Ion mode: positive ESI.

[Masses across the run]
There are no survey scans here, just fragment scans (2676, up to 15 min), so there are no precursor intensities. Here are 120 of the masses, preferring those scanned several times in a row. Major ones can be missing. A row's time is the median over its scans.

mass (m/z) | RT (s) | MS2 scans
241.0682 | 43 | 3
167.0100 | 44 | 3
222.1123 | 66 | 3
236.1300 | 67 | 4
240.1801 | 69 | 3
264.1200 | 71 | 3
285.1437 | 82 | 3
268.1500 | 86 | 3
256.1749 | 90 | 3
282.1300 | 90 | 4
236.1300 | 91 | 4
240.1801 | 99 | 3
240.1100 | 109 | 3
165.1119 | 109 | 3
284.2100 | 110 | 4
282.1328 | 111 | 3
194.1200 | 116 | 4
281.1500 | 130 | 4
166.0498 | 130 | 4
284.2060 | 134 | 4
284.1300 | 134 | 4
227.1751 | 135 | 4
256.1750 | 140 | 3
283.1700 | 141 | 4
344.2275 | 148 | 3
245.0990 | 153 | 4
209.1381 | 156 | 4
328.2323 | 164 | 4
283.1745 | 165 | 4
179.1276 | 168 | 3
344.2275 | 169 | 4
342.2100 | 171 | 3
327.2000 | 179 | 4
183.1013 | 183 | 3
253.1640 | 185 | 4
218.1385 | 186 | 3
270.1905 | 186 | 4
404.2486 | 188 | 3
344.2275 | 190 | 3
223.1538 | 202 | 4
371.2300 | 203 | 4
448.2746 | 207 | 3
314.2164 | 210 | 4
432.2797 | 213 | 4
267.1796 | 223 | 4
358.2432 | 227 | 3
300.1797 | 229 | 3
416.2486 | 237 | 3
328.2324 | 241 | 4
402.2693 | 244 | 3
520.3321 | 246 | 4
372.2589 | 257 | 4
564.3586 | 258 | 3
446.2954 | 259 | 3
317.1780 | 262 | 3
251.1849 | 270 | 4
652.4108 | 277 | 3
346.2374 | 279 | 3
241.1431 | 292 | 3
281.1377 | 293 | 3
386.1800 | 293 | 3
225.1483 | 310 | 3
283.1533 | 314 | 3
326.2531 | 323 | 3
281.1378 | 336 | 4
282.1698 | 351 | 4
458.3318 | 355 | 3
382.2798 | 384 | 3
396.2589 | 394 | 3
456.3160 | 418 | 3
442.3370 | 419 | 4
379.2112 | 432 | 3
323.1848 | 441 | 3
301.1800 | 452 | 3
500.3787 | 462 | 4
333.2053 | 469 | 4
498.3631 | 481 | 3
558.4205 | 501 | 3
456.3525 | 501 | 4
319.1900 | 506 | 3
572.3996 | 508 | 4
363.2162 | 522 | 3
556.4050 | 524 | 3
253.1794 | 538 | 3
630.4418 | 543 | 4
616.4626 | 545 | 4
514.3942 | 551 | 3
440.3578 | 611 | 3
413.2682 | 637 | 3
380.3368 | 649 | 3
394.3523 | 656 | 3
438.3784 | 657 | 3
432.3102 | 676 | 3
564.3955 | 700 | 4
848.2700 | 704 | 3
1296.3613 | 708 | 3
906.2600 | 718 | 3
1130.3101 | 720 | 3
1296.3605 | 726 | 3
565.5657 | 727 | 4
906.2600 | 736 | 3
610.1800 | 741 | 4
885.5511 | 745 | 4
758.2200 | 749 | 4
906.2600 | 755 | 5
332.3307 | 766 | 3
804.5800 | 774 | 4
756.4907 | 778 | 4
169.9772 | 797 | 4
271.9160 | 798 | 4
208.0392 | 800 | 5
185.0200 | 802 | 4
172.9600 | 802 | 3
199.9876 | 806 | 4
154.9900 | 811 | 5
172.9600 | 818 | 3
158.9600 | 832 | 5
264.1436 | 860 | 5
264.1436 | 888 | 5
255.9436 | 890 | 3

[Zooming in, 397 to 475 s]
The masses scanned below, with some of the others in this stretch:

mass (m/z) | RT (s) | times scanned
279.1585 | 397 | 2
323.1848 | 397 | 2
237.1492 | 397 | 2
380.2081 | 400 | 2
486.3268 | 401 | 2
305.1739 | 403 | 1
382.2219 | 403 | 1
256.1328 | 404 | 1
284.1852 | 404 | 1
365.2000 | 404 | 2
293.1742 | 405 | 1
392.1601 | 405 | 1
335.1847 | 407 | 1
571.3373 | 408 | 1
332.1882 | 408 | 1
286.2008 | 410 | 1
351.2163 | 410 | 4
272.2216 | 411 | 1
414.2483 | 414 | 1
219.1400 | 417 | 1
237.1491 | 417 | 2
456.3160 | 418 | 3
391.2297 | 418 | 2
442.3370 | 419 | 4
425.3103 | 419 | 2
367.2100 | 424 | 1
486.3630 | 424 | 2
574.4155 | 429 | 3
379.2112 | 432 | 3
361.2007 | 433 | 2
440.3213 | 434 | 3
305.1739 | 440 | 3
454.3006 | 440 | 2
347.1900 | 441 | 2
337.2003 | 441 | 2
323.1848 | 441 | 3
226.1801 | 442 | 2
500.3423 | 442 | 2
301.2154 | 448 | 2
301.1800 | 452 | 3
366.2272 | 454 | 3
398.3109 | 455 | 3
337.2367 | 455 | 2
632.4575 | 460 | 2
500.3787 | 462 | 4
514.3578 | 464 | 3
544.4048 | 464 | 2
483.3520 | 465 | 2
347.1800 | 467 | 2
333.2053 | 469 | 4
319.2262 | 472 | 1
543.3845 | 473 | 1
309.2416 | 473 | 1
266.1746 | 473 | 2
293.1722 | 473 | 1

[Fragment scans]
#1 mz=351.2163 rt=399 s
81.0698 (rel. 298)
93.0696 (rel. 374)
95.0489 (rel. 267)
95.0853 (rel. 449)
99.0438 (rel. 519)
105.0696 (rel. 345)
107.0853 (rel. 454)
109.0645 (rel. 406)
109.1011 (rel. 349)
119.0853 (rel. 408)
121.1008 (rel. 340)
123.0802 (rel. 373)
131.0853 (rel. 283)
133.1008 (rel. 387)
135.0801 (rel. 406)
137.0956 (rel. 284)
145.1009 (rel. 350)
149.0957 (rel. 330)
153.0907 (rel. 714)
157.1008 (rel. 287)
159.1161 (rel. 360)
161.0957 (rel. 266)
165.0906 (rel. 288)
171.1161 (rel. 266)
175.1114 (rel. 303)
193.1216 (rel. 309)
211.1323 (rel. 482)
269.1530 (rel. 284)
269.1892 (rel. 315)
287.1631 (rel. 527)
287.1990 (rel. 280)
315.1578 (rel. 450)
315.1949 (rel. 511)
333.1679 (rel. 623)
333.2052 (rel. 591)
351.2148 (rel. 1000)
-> The ion is C20H31O5+. (p = 1.00).
Fragment ions:
81.0698: C6H9+
93.0696: C7H9+
95.0489: C6H7O+
95.0853: C7H11+
99.0438: C5H7O2+
105.0696: C8H9+
107.0853: C8H11+
109.0645: C7H9O+
109.1011: C8H13+
119.0853: C9H11+
123.0802: C8H11O+
131.0853: C10H11+
135.0801: C9H11O+
137.0956: C9H13O+
149.0957: C10H13O+
153.0907: C9H13O2+ loss of C11H18O3
157.1008: C12H13+ loss of C8H18O5
161.0957: C11H13O+ loss of C9H18O4
165.0906: C10H13O2+ loss of C10H18O3
171.1161: C13H15+ loss of C7H16O5
175.1114: C12H15O+ loss of C8H16O4
193.1216: C12H17O2+ loss of C8H14O3
211.1323: C12H19O3+ loss of C8H12O2
269.1530: C18H21O2+
269.1892: C19H25O+
287.1631: C18H23O3+
287.1990: C19H27O2+ loss of CH2O2 + H2O
315.1949: C20H27O3+ loss of 2 H2O
333.2052: C20H29O4+ loss of H2O
351.2148: C20H31O5+ precursor

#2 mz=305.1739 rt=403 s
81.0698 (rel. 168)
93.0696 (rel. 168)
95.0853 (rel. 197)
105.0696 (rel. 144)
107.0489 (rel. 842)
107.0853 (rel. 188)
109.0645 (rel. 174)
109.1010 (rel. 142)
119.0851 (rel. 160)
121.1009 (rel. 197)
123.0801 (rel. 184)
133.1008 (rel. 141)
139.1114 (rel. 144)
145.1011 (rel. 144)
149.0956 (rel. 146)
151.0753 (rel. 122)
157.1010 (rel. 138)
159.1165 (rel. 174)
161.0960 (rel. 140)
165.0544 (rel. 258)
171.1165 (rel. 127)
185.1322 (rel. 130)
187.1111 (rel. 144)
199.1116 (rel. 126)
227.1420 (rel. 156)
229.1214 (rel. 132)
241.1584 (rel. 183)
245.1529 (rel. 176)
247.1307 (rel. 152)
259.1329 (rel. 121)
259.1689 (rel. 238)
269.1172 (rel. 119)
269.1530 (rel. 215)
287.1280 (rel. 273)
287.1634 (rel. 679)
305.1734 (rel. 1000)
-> The ion is C18H25O4+. (p = 0.93).
Fragment ions:
81.0698: C6H9+
93.0696: C7H9+
95.0853: C7H11+
105.0696: C8H9+
107.0489: C7H7O+ loss of C11H18O3
107.0853: C8H11+ loss of C10H14O4
109.0645: C7H9O+ loss of C11H16O3
109.1010: C8H13+ loss of C10H12O4
119.0851: C9H11+ loss of C9H14O4
123.0801: C8H11O+ loss of C10H14O3
139.1114: C9H15O+ loss of C9H10O3
149.0956: C10H13O+ loss of C8H12O3
151.0753: C9H11O2+ loss of C9H14O2
157.1010: C12H13+ loss of C6H12O4
161.0960: C11H13O+ loss of C7H12O3
165.0544: C9H9O3+ loss of C9H16O
171.1165: C13H15+ loss of C5H10O4
185.1322: C14H17+ loss of C4H8O4
187.1111: C13H15O+ loss of C5H10O3
199.1116: C14H15O+ loss of C4H10O3
227.1420: C16H19O+ loss of C2H6O3
229.1214: C15H17O2+ loss of C3H8O2
241.1584: C17H21O+ loss of CH2O2 + H2O
245.1529: C16H21O2+ loss of C2H4O2
259.1329: C16H19O3+ loss of C2H6O
259.1689: C17H23O2+ loss of CH2O2
269.1530: C18H21O2+ loss of 2 H2O
287.1634: C18H23O3+ loss of H2O
305.1734: C18H25O4+ precursor

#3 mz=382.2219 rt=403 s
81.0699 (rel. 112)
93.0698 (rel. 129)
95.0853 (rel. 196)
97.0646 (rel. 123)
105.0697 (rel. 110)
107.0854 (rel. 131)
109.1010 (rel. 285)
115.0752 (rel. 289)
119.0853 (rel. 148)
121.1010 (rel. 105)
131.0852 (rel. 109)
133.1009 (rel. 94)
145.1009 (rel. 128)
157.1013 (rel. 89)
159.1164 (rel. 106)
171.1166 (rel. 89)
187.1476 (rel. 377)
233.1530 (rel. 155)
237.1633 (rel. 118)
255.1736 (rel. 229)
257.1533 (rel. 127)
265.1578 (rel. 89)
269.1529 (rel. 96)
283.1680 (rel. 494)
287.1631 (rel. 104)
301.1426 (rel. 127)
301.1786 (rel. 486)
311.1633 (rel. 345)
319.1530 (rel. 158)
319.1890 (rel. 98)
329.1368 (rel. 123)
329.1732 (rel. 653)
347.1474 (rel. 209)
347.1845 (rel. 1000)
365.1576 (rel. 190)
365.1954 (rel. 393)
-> Ion C20H32NO6+, likely [M+NH4]+ of C20H28O6; structure open. (p = 0.99).
Fragment ions:
81.0699: C6H9+
93.0698: C7H9+
95.0853: C7H11+
97.0646: C6H9O+
105.0697: C8H9+
107.0854: C8H11+
109.1010: C8H13+
115.0752: C6H11O2+
119.0853: C9H11+
131.0852: C10H11+
157.1013: C12H13+
171.1166: C13H15+
187.1476: C14H19+ loss of C6H13NO6
233.1530: C15H21O2+ loss of C5H11NO4
237.1633: C18H21+
255.1736: C18H23O+
257.1533: C17H21O2+
265.1578: C19H21O+
269.1529: C18H21O2+
283.1680: C19H23O2+
287.1631: C18H23O3+
301.1426: C18H21O4+
301.1786: C19H25O3+
311.1633: C20H23O3+
319.1530: C18H23O5+
319.1890: C19H27O4+ loss of CH5NO2
329.1732: C20H25O4+ loss of 2 H2O + NH3
347.1845: C20H27O5+ loss of H2O + NH3
365.1954: C20H29O6+ loss of NH3

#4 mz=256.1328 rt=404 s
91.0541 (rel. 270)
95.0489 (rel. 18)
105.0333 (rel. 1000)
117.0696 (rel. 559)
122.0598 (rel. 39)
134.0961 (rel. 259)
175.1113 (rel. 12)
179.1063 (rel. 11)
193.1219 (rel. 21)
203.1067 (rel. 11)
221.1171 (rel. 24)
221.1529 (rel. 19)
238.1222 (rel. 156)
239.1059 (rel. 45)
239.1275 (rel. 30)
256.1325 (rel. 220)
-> Level 2: N-Benzoyl-L-phenylalaninol | C16H17NO2 | [M+H]+ | O=C(NC(CO)Cc1ccccc1)c1ccccc1. Belongs to Benzenoids / Benzene and substituted derivatives.
Fragment ions:
91.0541: C7H7+ benzyl/tropylium
95.0489: C6H7O+ loss of C10H11NO
105.0333: C7H5O+ benzoyl
117.0696: C9H9+ loss of C7H9NO2
122.0598: C7H8NO+ (piece *NC(=O)c1ccccc1)
134.0961: C9H12N+ loss of C7H6O2
238.1222: C16H16NO+ loss of H2O
239.1059: C16H15O2+ loss of NH3
256.1325: C16H18NO2+ precursor

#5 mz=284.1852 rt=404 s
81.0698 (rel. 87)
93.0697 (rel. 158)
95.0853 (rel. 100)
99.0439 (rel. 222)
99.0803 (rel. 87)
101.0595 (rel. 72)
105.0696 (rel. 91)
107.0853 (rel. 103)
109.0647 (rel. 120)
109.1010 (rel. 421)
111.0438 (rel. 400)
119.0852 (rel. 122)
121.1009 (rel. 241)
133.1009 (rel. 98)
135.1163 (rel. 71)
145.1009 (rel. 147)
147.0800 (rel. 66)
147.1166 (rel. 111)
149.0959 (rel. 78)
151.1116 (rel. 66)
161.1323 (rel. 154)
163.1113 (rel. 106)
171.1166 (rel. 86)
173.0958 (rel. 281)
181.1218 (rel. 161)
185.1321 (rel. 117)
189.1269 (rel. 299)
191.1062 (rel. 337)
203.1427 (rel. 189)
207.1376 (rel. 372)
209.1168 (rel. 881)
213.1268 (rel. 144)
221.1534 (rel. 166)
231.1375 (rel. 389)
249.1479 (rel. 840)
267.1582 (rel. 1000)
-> Ion C15H26NO4+, likely [M+NH4]+ of C15H22O4; structure open. (p = 0.99).
Fragment ions:
81.0698: C6H9+
93.0697: C7H9+ loss of C8H17NO4
95.0853: C7H11+ loss of C8H15NO4
99.0439: C5H7O2+ loss of C10H19NO2
99.0803: C6H11O+ loss of C9H15NO3
101.0595: C5H9O2+ loss of C10H17NO2
105.0696: C8H9+ loss of C7H17NO4
107.0853: C8H11+ loss of C7H15NO4
109.0647: C7H9O+ loss of C8H17NO3
109.1010: C8H13+ loss of C7H13NO4
111.0438: C6H7O2+ loss of C9H19NO2
119.0852: C9H11+ loss of C6H15NO4
135.1163: C10H15+ loss of C5H11NO4
147.0800: C10H11O+
147.1166: C11H15+ loss of C4H11NO4
149.0959: C10H13O+ loss of C5H13NO3
151.1116: C10H15O+ loss of C5H11NO3
161.1323: C12H17+ loss of C3H9NO4
163.1113: C11H15O+ loss of C4H11NO3
171.1166: C13H15+
173.0958: C12H13O+
181.1218: C11H17O2+ loss of C4H9NO2
185.1321: C14H17+
189.1269: C13H17O+
191.1062: C12H15O2+
203.1427: C14H19O+
207.1376: C13H19O2+ loss of C2H7NO2
209.1168: C12H17O3+ loss of C3H9NO
213.1268: C15H17O+
221.1534: C14H21O2+ loss of CH5NO2
231.1375: C15H19O2+ loss of 2 H2O + NH3
249.1479: C15H21O3+ loss of H2O + NH3
267.1582: C15H23O4+ loss of NH3

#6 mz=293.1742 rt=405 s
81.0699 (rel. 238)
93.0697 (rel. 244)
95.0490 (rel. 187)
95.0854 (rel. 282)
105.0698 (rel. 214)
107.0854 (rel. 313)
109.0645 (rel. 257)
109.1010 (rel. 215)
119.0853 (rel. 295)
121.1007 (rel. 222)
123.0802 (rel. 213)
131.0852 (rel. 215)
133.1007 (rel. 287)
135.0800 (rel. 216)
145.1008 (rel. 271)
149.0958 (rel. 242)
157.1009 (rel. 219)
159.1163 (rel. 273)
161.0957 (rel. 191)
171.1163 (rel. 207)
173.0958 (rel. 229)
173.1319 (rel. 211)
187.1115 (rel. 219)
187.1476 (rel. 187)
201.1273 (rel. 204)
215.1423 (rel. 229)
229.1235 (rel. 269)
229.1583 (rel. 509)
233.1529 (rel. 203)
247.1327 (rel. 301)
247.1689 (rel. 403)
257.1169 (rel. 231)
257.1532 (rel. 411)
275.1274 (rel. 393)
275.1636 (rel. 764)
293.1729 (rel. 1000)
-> The ion is C17H25O4+. (p = 1.00).
Fragment ions:
81.0699: C6H9+
93.0697: C7H9+
95.0490: C6H7O+ loss of C11H18O3
95.0854: C7H11+ loss of C10H14O4
105.0698: C8H9+ loss of C9H16O4
107.0854: C8H11+ loss of C9H14O4
109.0645: C7H9O+ loss of C10H16O3
109.1010: C8H13+ loss of C9H12O4
119.0853: C9H11+ loss of C8H14O4
123.0802: C8H11O+ loss of C9H14O3
131.0852: C10H11+ loss of C7H14O4
135.0800: C9H11O+ loss of C8H14O3
149.0958: C10H13O+ loss of C7H12O3
157.1009: C12H13+ loss of C5H12O4
161.0957: C11H13O+ loss of C6H12O3
171.1163: C13H15+ loss of C4H10O4
173.0958: C12H13O+ loss of C5H12O3
173.1319: C13H17+ loss of C4H8O4
187.1115: C13H15O+ loss of C4H10O3
187.1476: C14H19+ loss of C3H6O4
201.1273: C14H17O+ loss of C3H8O3
215.1423: C15H19O+ loss of C2H6O3
229.1583: C16H21O+ loss of CH2O2 + H2O
233.1529: C15H21O2+ loss of C2H4O2
247.1327: C15H19O3+ loss of C2H6O
247.1689: C16H23O2+ loss of CH2O2
257.1532: C17H21O2+ loss of 2 H2O
275.1636: C17H23O3+ loss of H2O
293.1729: C17H25O4+ precursor

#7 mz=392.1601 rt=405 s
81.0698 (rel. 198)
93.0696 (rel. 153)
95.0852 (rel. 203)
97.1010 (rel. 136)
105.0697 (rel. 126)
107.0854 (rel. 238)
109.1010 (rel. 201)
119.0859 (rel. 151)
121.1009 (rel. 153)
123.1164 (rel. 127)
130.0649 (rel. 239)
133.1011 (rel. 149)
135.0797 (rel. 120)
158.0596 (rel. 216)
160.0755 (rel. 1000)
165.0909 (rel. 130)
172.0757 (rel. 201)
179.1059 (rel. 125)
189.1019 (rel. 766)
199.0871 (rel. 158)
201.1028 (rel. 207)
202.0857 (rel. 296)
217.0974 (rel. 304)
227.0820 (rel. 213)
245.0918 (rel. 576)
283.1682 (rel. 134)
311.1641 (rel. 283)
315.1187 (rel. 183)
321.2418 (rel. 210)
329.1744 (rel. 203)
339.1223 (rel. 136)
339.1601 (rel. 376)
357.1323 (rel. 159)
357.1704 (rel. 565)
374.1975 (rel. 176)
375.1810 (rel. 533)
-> Ion C22H22N3O4+, likely [M+H]+ of C22H21N3O4; structure open. (p = 0.95).
Candidates for C22H21N3O4 [M+H]+, with the chance of each:
N#CCCOc1ccc(C2OC(c3c[nH]c4ccccc34)C(=O)NC2CO)cc1 (0.22)
none of these (0.78)
Fragment ions:
81.0698: C6H9+
93.0696: C7H9+
95.0852: C7H11+
97.1010: C7H13+
105.0697: C8H9+
107.0854: C8H11+
109.1010: C8H13+
119.0859: C9H11+
123.1164: C9H15+
130.0649: C9H8N+
135.0797: C9H11O+
158.0596: C10H8NO+
160.0755: C10H10NO+
165.0909: C10H13O2+
172.0757: C11H10NO+
179.1059: C11H15O2+
189.1019: C11H13N2O+
199.0871: C12H11N2O+ loss of C10H11NO3
202.0857: C12H12NO2+ loss of C10H10N2O2
217.0974: C12H13N2O2+ loss of C10H9NO2
227.0820: C13H11N2O2+ loss of C9H11NO2
245.0918: C13H13N2O3+ loss of C9H9NO

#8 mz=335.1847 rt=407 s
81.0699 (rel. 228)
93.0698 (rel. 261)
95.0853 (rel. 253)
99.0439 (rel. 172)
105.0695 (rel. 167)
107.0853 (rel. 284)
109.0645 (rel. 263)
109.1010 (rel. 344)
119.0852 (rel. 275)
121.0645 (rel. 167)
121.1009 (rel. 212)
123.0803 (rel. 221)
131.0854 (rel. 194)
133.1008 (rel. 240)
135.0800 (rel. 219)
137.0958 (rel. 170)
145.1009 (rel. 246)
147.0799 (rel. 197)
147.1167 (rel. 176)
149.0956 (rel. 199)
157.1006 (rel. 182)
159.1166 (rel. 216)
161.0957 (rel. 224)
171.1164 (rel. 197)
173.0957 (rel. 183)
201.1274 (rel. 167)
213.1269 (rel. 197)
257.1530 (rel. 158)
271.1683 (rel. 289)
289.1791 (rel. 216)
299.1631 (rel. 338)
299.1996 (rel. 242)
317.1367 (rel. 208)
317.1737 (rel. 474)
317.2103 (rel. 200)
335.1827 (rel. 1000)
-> The ion is C19H27O5+. (p = 1.00).
Fragment ions:
81.0699: C6H9+
93.0698: C7H9+
95.0853: C7H11+
99.0439: C5H7O2+
105.0695: C8H9+
107.0853: C8H11+
109.0645: C7H9O+
109.1010: C8H13+
119.0852: C9H11+
121.0645: C8H9O+
123.0803: C8H11O+
131.0854: C10H11+
135.0800: C9H11O+
137.0958: C9H13O+ loss of C10H14O4
147.0799: C10H11O+ loss of C9H16O4
147.1167: C11H15+ loss of C8H12O5
149.0956: C10H13O+ loss of C9H14O4
157.1006: C12H13+ loss of C7H14O5
161.0957: C11H13O+ loss of C8H14O4
171.1164: C13H15+ loss of C6H12O5
173.0957: C12H13O+ loss of C7H14O4
201.1274: C14H17O+ loss of C5H10O4
213.1269: C15H17O+ loss of C4H10O4
257.1530: C17H21O2+ loss of C2H6O3
271.1683: C18H23O2+ loss of CH2O2 + H2O
289.1791: C18H25O3+ loss of CH2O2
299.1631: C19H23O3+ loss of 2 H2O
317.1737: C19H25O4+ loss of H2O
335.1827: C19H27O5+ precursor

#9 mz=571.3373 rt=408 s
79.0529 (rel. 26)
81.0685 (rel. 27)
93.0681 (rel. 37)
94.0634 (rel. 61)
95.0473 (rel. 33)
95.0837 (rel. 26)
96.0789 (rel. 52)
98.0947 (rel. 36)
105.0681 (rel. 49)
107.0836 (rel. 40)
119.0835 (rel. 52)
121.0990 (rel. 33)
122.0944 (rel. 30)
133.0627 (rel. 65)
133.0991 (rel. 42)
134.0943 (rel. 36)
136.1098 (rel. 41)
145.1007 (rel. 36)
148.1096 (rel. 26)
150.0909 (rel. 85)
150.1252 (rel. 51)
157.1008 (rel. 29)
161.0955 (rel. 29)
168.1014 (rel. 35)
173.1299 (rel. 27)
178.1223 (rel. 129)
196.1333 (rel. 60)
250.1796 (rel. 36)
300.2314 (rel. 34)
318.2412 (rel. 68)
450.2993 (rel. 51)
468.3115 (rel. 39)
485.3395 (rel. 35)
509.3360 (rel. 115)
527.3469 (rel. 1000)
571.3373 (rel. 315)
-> Ion C32H47N2O7+, likely [M+H]+ of C32H46N2O7; structure open. (p = 0.90).
Fragment ions:
150.0909: C9H12NO+
178.1223: C11H16NO+
196.1333: C11H18NO2+
318.2412: C20H32NO2+
450.2993: C29H40NO3+ loss of C3H7NO4
509.3360: C31H45N2O4+ loss of CH2O3
527.3469: C31H47N2O5+ loss of CO2
571.3373: C32H47N2O7+ precursor

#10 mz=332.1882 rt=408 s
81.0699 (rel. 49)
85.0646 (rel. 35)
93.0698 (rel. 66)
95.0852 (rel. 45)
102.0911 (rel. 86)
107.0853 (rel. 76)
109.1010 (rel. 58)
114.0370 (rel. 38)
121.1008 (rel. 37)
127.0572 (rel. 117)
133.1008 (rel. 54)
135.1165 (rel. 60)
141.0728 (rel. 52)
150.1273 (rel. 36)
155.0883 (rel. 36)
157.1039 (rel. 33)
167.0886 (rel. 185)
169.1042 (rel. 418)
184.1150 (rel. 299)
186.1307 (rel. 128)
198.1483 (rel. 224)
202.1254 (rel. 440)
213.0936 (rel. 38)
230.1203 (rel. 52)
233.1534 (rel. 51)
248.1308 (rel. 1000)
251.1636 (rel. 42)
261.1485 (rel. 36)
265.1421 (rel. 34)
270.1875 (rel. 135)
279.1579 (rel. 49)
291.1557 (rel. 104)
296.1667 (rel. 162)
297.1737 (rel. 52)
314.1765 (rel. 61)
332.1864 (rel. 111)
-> Ion C16H30NO4S+, likely [M+H]+ of C16H29NO4S; structure open. (p = 0.90).
Fragment ions:
81.0699: C6H9+
93.0698: C7H9+
95.0852: C7H11+
102.0911: C5H12NO+
107.0853: C8H11+
109.1010: C8H13+
127.0572: C7H11S+
135.1165: C10H15+ loss of C6H15NO4S
141.0728: C8H13S+ loss of C8H17NO4
167.0886: C10H15S+ loss of C6H15NO4
169.1042: C10H17S+ loss of C6H13NO4
184.1150: C10H18NS+ loss of C6H12O4
186.1307: C10H20NS+ loss of C6H10O4
198.1483: C11H20NO2+ loss of C5H10O2S
202.1254: C10H20NOS+ loss of C6H10O3
230.1203: C11H20NO2S+ loss of C5H10O2
233.1534: C15H21O2+
248.1308: C11H22NO3S+ loss of C5H8O
251.1636: C15H23O3+
270.1875: C15H28NOS+ loss of CH2O3
296.1667: C16H26NO2S+ loss of 2 H2O
332.1864: C16H30NO4S+ precursor

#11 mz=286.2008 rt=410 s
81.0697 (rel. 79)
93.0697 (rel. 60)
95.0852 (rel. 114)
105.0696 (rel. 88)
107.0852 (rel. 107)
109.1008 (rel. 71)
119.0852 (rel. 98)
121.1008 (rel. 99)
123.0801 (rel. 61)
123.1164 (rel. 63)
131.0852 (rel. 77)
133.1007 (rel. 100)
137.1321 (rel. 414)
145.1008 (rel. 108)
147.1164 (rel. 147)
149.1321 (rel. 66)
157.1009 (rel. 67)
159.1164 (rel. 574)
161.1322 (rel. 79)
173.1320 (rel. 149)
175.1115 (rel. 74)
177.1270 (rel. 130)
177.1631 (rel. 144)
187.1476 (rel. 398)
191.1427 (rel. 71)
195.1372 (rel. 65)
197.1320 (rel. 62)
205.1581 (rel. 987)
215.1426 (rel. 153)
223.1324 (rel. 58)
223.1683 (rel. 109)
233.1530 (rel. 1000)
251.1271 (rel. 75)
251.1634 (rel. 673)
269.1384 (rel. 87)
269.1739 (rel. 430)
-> Ion C15H28NO4+, likely [M+NH4]+ of C15H24O4; structure open. (p = 0.99). Likely class: Prenol lipids.
Fragment ions:
81.0697: C6H9+
93.0697: C7H9+ loss of C8H19NO4
95.0852: C7H11+ loss of C8H17NO4
105.0696: C8H9+
107.0852: C8H11+ loss of C7H17NO4
109.1008: C8H13+ loss of C7H15NO4
119.0852: C9H11+
123.0801: C8H11O+ loss of C7H17NO3
123.1164: C9H15+ loss of C6H13NO4
131.0852: C10H11+
137.1321: C10H17+ loss of C5H11NO4
147.1164: C11H15+
149.1321: C11H17+ loss of C4H11NO4
157.1009: C12H13+
161.1322: C12H17+
173.1320: C13H17+
175.1115: C12H15O+
177.1270: C12H17O+
177.1631: C13H21+ loss of C2H7NO4
187.1476: C14H19+
191.1427: C13H19O+
195.1372: C12H19O2+ loss of C3H9NO2
197.1320: C15H17+
205.1581: C14H21O+
215.1426: C15H19O+
223.1324: C13H19O3+
223.1683: C14H23O2+ loss of CH5NO2
233.1530: C15H21O2+ loss of 2 H2O + NH3
251.1634: C15H23O3+ loss of H2O + NH3
269.1739: C15H25O4+ loss of NH3

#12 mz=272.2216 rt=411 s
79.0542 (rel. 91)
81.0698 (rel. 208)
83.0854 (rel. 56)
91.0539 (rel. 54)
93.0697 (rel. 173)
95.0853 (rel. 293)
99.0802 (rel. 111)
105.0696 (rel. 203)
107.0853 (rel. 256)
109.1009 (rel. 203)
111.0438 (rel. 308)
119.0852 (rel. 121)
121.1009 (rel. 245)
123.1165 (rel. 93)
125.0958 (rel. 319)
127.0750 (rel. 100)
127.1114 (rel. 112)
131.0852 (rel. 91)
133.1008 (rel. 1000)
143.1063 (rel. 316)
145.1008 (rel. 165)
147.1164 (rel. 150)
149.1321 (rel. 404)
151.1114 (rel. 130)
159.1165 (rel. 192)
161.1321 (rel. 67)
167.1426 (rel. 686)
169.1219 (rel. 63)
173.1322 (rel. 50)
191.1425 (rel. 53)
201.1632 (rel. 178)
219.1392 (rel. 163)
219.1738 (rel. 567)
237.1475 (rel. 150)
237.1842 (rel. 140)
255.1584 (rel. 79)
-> Ion C15H30NO3+, likely [M+NH4]+ of C15H26O3; structure open. (p = 0.96).
Fragment ions:
79.0542: C6H7+
81.0698: C6H9+ loss of C9H21NO3
83.0854: C6H11+ loss of C9H19NO3
91.0539: C7H7+
93.0697: C7H9+
95.0853: C7H11+ loss of C8H19NO3
99.0802: C6H11O+ loss of C9H19NO2
105.0696: C8H9+
107.0853: C8H11+
109.1009: C8H13+ loss of C7H17NO3
111.0438: C6H7O2+
119.0852: C9H11+
123.1165: C9H15+ loss of C6H15NO3
125.0958: C8H13O+ loss of C7H17NO2
127.0750: C7H11O2+ loss of C8H19NO
127.1114: C8H15O+ loss of C7H15NO2
131.0852: C10H11+
143.1063: C8H15O2+ loss of C7H15NO
147.1164: C11H15+
149.1321: C11H17+
161.1321: C12H17+
167.1426: C11H19O+ loss of C4H11NO2
169.1219: C10H17O2+ loss of C5H13NO
173.1322: C13H17+
191.1425: C13H19O+
201.1632: C15H21+
219.1738: C15H23O+ loss of 2 H2O + NH3
237.1842: C15H25O2+ loss of H2O + NH3

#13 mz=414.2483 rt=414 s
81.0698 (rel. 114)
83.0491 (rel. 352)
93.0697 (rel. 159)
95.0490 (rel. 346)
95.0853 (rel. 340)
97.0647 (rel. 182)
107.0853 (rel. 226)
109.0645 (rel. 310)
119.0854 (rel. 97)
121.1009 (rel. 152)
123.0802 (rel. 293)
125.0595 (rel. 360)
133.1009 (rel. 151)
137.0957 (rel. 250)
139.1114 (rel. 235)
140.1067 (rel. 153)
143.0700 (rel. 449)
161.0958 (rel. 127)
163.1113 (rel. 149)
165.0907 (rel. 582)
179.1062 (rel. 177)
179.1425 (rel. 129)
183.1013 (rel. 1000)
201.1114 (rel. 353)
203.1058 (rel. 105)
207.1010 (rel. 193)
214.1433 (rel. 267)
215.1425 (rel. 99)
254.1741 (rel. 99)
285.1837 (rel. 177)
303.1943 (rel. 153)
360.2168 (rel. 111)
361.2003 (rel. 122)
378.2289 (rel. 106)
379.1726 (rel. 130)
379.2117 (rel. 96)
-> Ion C21H36NO7+, likely [M+H]+ of C21H35NO7; structure open. (p = 0.90).
Fragment ions:
81.0698: C6H9+
83.0491: C5H7O+
93.0697: C7H9+
95.0490: C6H7O+
95.0853: C7H11+
97.0647: C6H9O+
107.0853: C8H11+
109.0645: C7H9O+
119.0854: C9H11+
123.0802: C8H11O+
125.0595: C7H9O2+
137.0957: C9H13O+
139.1114: C9H15O+
140.1067: C8H14NO+
143.0700: C7H11O3+
161.0958: C11H13O+
163.1113: C11H15O+
165.0907: C10H13O2+
179.1062: C11H15O2+
179.1425: C12H19O+
183.1013: C10H15O3+
201.1114: C10H17O4+
203.1058: C13H15O2+
207.1010: C12H15O3+
214.1433: C11H20NO3+
215.1425: C15H19O+
254.1741: C14H24NO3+ loss of C7H12O4
285.1837: C19H25O2+
303.1943: C19H27O3+
360.2168: C21H30NO4+ loss of 3 H2O
361.2003: C21H29O5+ loss of 2 H2O + NH3
379.2117: C21H31O6+ loss of H2O + NH3

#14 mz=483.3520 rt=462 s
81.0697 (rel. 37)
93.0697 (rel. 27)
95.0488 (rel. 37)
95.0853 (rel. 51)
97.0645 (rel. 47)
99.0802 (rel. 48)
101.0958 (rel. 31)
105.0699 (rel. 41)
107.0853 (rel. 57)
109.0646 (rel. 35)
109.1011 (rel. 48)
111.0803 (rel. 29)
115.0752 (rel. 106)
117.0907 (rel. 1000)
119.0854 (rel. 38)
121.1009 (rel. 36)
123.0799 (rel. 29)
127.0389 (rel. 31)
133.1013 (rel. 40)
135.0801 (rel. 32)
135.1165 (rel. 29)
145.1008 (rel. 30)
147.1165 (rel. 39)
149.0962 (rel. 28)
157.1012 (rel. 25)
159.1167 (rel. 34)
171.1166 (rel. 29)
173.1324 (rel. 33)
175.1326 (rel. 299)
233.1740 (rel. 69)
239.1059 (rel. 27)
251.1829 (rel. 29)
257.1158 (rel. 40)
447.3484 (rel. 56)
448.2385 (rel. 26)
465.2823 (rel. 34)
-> [M+H]+ of C24H50O9; probably PPG (8), CC(O)COC(C)COC(C)COC(C)COC(C)COC(C)COC(C)COC(C)CO or a near isomer. (p = 0.88). Likely class: Organooxygen compounds.
Candidates for C24H50O9 [M+H]+, with the chance of each:
PPG (8), CC(O)COC(C)COC(C)COC(C)COC(C)COC(C)COC(C)COC(C)CO (0.32)
CC(O)COC(C)COC(C)COC(C)COCC(C)OCC(C)OCC(C)OCC(C)O (0.06)
none of these (0.62)
Fragment ions:
95.0853: C7H11+
97.0645: C6H9O+
99.0802: C6H11O+
105.0699: C8H9+
107.0853: C8H11+
109.1011: C8H13+
115.0752: C6H11O2+
117.0907: C6H13O2+
175.1326: C9H19O3+
233.1740: C12H25O4+

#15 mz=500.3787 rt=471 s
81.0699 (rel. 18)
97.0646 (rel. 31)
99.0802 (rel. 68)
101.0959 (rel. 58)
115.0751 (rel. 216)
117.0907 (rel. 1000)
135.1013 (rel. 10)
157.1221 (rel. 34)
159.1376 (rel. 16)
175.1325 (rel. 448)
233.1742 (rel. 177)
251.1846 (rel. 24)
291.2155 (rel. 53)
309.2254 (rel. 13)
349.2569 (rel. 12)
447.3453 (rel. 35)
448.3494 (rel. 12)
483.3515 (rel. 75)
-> Comes out with scan 14, and the two masses fit one molecule, C24H50O9, as [M+H]+ there and [M+NH4]+ here. Likely PPG (8), CC(O)COC(C)COC(C)COC(C)COC(C)COC(C)COC(C)COC(C)CO (C24H50O9, [M+NH4]+). (p = 0.77). Likely class: Organooxygen compounds.
Candidates for C24H50O9 [M+NH4]+, with the chance of each:
PPG (8), CC(O)COC(C)COC(C)COC(C)COC(C)COC(C)COC(C)COC(C)CO (0.77)
OCCCOCCCOCCCOCCCOCCCOCCCOCCCOCCCO (0.05)
CC(O)COC(C)COC(C)COC(C)COCC(C)OCC(C)OCC(C)OCC(C)O (0.04)
none of these (0.14)
Fragment ions:
99.0802: C6H11O+
101.0959: C6H13O+
115.0751: C6H11O2+
117.0907: C6H13O2+
175.1325: C9H19O3+
233.1742: C12H25O4+
483.3515: C24H51O9+ loss of NH3

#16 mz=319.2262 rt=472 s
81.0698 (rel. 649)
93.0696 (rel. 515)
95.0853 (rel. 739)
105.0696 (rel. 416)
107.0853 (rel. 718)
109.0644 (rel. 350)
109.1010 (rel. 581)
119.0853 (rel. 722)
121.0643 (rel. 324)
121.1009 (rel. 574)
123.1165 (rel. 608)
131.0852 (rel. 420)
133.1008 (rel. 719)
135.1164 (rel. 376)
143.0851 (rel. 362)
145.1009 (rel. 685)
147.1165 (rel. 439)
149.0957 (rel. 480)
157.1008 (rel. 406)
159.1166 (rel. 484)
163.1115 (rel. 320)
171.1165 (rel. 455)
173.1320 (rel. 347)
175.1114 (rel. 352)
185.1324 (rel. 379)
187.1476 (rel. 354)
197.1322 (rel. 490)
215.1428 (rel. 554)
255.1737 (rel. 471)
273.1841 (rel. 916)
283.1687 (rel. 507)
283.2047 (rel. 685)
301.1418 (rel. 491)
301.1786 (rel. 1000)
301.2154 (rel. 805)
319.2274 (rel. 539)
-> The ion is C20H31O3+. (p = 1.00).
Fragment ions:
81.0698: C6H9+
93.0696: C7H9+
95.0853: C7H11+
105.0696: C8H9+
107.0853: C8H11+
109.0644: C7H9O+
109.1010: C8H13+
119.0853: C9H11+
121.0643: C8H9O+ loss of C12H22O2
123.1165: C9H15+ loss of C11H16O3
131.0852: C10H11+ loss of C10H20O3
135.1164: C10H15+ loss of C10H16O3
143.0851: C11H11+ loss of C9H20O3
147.1165: C11H15+ loss of C9H16O3
149.0957: C10H13O+ loss of C10H18O2
157.1008: C12H13+ loss of C8H18O3
163.1115: C11H15O+ loss of C9H16O2
171.1165: C13H15+ loss of C7H16O3
173.1320: C13H17+ loss of C7H14O3
175.1114: C12H15O+ loss of C8H16O2
185.1324: C14H17+ loss of C6H14O3
187.1476: C14H19+ loss of C6H12O3
215.1428: C15H19O+ loss of C5H12O2
255.1737: C18H23O+
273.1841: C18H25O2+ loss of C2H6O
283.2047: C20H27O+ loss of 2 H2O
301.2154: C20H29O2+ loss of H2O
319.2274: C20H31O3+ precursor

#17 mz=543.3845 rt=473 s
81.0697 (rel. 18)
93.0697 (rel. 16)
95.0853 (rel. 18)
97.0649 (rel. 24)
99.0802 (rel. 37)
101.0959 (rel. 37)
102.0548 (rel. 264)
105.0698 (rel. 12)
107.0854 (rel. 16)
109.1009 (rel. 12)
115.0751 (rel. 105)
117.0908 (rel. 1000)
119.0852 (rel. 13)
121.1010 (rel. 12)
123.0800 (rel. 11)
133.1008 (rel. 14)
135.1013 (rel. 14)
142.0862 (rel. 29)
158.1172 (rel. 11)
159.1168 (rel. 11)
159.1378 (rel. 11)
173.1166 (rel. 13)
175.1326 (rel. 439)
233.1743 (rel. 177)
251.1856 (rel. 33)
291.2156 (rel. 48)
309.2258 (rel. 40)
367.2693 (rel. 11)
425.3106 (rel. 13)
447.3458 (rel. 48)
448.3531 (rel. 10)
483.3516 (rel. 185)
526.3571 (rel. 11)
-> Small ions: 117.0908 C6H13O2+, 115.0751 C6H11O2+, 102.0548 C4H8NO2+. Formula candidates: C25H55N2O10+, score 0.13.

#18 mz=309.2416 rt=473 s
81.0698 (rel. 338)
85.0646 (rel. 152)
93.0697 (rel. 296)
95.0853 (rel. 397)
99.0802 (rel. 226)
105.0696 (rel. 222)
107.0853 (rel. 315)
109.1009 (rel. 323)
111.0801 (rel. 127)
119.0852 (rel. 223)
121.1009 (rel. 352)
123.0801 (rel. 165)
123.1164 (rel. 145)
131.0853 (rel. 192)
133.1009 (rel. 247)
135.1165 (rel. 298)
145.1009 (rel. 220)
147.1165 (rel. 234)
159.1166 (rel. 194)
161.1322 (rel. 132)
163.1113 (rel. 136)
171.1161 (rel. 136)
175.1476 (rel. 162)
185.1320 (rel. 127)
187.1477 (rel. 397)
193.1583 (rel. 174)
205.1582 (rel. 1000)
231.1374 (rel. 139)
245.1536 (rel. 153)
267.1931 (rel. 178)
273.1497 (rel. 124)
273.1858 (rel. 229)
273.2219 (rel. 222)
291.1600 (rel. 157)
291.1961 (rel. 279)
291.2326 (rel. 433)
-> Ion C19H33O3+, likely [M+H]+ of C19H32O3; structure open. (p = 0.78).
Fragment ions:
81.0698: C6H9+
85.0646: C5H9O+
93.0697: C7H9+
95.0853: C7H11+
99.0802: C6H11O+
105.0696: C8H9+
107.0853: C8H11+
109.1009: C8H13+
111.0801: C7H11O+ loss of C12H22O2
119.0852: C9H11+ loss of C10H22O3
123.0801: C8H11O+ loss of C11H22O2
123.1164: C9H15+ loss of C10H18O3
131.0853: C10H11+
135.1165: C10H15+ loss of C9H18O3
147.1165: C11H15+ loss of C8H18O3
161.1322: C12H17+ loss of C7H16O3
163.1113: C11H15O+ loss of C8H18O2
175.1476: C13H19+ loss of C6H14O3
193.1583: C13H21O+ loss of C6H12O2
205.1582: C14H21O+ loss of C5H12O2

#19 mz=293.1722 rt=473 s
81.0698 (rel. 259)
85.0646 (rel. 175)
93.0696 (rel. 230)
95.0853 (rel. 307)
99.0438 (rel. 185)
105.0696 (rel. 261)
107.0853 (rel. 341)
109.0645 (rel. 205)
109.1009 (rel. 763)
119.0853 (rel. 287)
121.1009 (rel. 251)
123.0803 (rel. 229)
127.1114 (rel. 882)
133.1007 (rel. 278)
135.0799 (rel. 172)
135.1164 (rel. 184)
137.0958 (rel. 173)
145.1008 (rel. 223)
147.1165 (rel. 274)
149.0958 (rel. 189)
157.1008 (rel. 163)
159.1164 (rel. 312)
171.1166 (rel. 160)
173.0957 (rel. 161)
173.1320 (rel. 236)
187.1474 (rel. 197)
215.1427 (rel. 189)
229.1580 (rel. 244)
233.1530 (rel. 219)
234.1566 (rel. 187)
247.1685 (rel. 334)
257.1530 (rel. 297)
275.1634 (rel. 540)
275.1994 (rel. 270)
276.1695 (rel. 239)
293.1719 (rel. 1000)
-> Ion C15H26NaO4+, likely [M+Na]+ of C15H26O4; structure open. This ion alone may not settle the call. (p = 0.88).
Fragment ions:
81.0698: C6H9+
85.0646: C5H9O+
93.0696: C7H9+
95.0853: C7H11+ loss of C8H15NaO4
99.0438: C5H7O2+ loss of C10H19NaO2
105.0696: C8H9+
107.0853: C8H11+ loss of C7H15NaO4
109.0645: C7H9O+ loss of C8H17NaO3
109.1009: C8H13+ loss of C7H13NaO4
119.0853: C9H11+
123.0803: C8H11O+ loss of C7H15NaO3
127.1114: C8H15O+ loss of C7H11NaO3
135.0799: C9H11O+
135.1164: C10H15+ loss of C5H11NaO4
137.0958: C9H13O+ loss of C6H13NaO3
147.1165: C11H15+
149.0958: C10H13O+
157.1008: C12H13+
171.1166: C13H15+
173.0957: C12H13O+
173.1320: C13H17+
187.1474: C14H19+
215.1427: C15H19O+
233.1530: C15H21O2+
293.1719: C15H26NaO4+ precursor

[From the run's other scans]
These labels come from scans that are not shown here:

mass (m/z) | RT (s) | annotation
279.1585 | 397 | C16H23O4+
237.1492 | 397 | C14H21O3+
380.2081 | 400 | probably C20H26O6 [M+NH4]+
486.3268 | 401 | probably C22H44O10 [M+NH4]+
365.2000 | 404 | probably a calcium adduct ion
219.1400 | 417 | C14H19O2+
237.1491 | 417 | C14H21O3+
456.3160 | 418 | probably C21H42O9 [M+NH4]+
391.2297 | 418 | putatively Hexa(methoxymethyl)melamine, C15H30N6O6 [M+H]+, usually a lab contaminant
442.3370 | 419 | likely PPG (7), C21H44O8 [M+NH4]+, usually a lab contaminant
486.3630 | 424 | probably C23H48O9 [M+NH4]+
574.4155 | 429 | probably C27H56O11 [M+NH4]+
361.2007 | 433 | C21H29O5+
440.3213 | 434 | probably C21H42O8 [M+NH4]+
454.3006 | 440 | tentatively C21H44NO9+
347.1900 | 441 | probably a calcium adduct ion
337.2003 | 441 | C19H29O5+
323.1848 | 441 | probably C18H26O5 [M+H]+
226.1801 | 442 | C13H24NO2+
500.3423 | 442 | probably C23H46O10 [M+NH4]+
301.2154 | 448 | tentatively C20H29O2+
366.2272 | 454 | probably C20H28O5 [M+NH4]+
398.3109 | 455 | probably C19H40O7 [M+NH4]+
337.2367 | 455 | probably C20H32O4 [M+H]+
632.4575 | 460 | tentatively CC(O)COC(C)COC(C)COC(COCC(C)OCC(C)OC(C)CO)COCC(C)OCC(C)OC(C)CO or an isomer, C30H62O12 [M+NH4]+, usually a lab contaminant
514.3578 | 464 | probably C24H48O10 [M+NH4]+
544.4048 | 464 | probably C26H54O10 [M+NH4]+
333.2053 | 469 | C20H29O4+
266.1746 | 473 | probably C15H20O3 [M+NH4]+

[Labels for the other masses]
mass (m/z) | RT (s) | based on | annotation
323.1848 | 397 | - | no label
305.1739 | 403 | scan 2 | C18H25O4+
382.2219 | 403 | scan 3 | probably C20H28O6 [M+NH4]+
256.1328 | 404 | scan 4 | putatively N-Benzoyl-L-phenylalaninol, C16H17NO2 [M+H]+
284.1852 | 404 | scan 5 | probably C15H22O4 [M+NH4]+
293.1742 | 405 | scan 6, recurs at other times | C17H25O4+ (perhaps background, or a peak's tail)
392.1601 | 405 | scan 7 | probably C22H21N3O4 [M+H]+
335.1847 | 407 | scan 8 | C19H27O5+
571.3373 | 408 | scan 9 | probably C32H46N2O7 [M+H]+
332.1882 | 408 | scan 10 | probably C16H29NO4S [M+H]+
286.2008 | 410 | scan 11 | probably C15H24O4 [M+NH4]+
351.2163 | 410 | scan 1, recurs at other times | C20H31O5+ (perhaps background, or a peak's tail)
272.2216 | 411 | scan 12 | probably C15H26O3 [M+NH4]+
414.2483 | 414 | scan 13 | probably C21H35NO7 [M+H]+
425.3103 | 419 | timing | probably [M+H]+ of the molecule that gives 442.3370 (likely PPG (7)), usually a lab contaminant
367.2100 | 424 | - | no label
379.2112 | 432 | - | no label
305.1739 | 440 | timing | probably [M+H-H2O]+ of the molecule that gives 323.1848 (C18H26O5)
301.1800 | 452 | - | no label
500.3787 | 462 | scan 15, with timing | probably [M+NH4]+ of the molecule that gives 483.3520 (likely PPG (8) or an isomer), usually a lab contaminant
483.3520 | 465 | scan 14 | likely PPG (8) or an isomer, C24H50O9 [M+H]+, usually a lab contaminant
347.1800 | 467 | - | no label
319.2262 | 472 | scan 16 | C20H31O3+
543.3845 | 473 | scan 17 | no label
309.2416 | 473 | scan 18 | probably C19H32O3 [M+H]+
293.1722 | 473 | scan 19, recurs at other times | probably C15H26O4 [M+Na]+ (perhaps background, or a peak's tail)

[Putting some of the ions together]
- At 419 s, 2 masses probably come from one molecule, likely PPG (7) (C21H44O8), usually a lab contaminant: 442.3370 [M+NH4]+ and 425.3103 [M+H]+.
- At 441 s, 2 masses probably come from one molecule, C18H26O5: 323.1848 [M+H]+ and 305.1739 [M+H-H2O]+.
- At 465 s, 2 masses probably come from one molecule, likely PPG (8) or an isomer (C24H50O9), usually a lab contaminant: 483.3520 [M+H]+ and 500.3787 [M+NH4]+.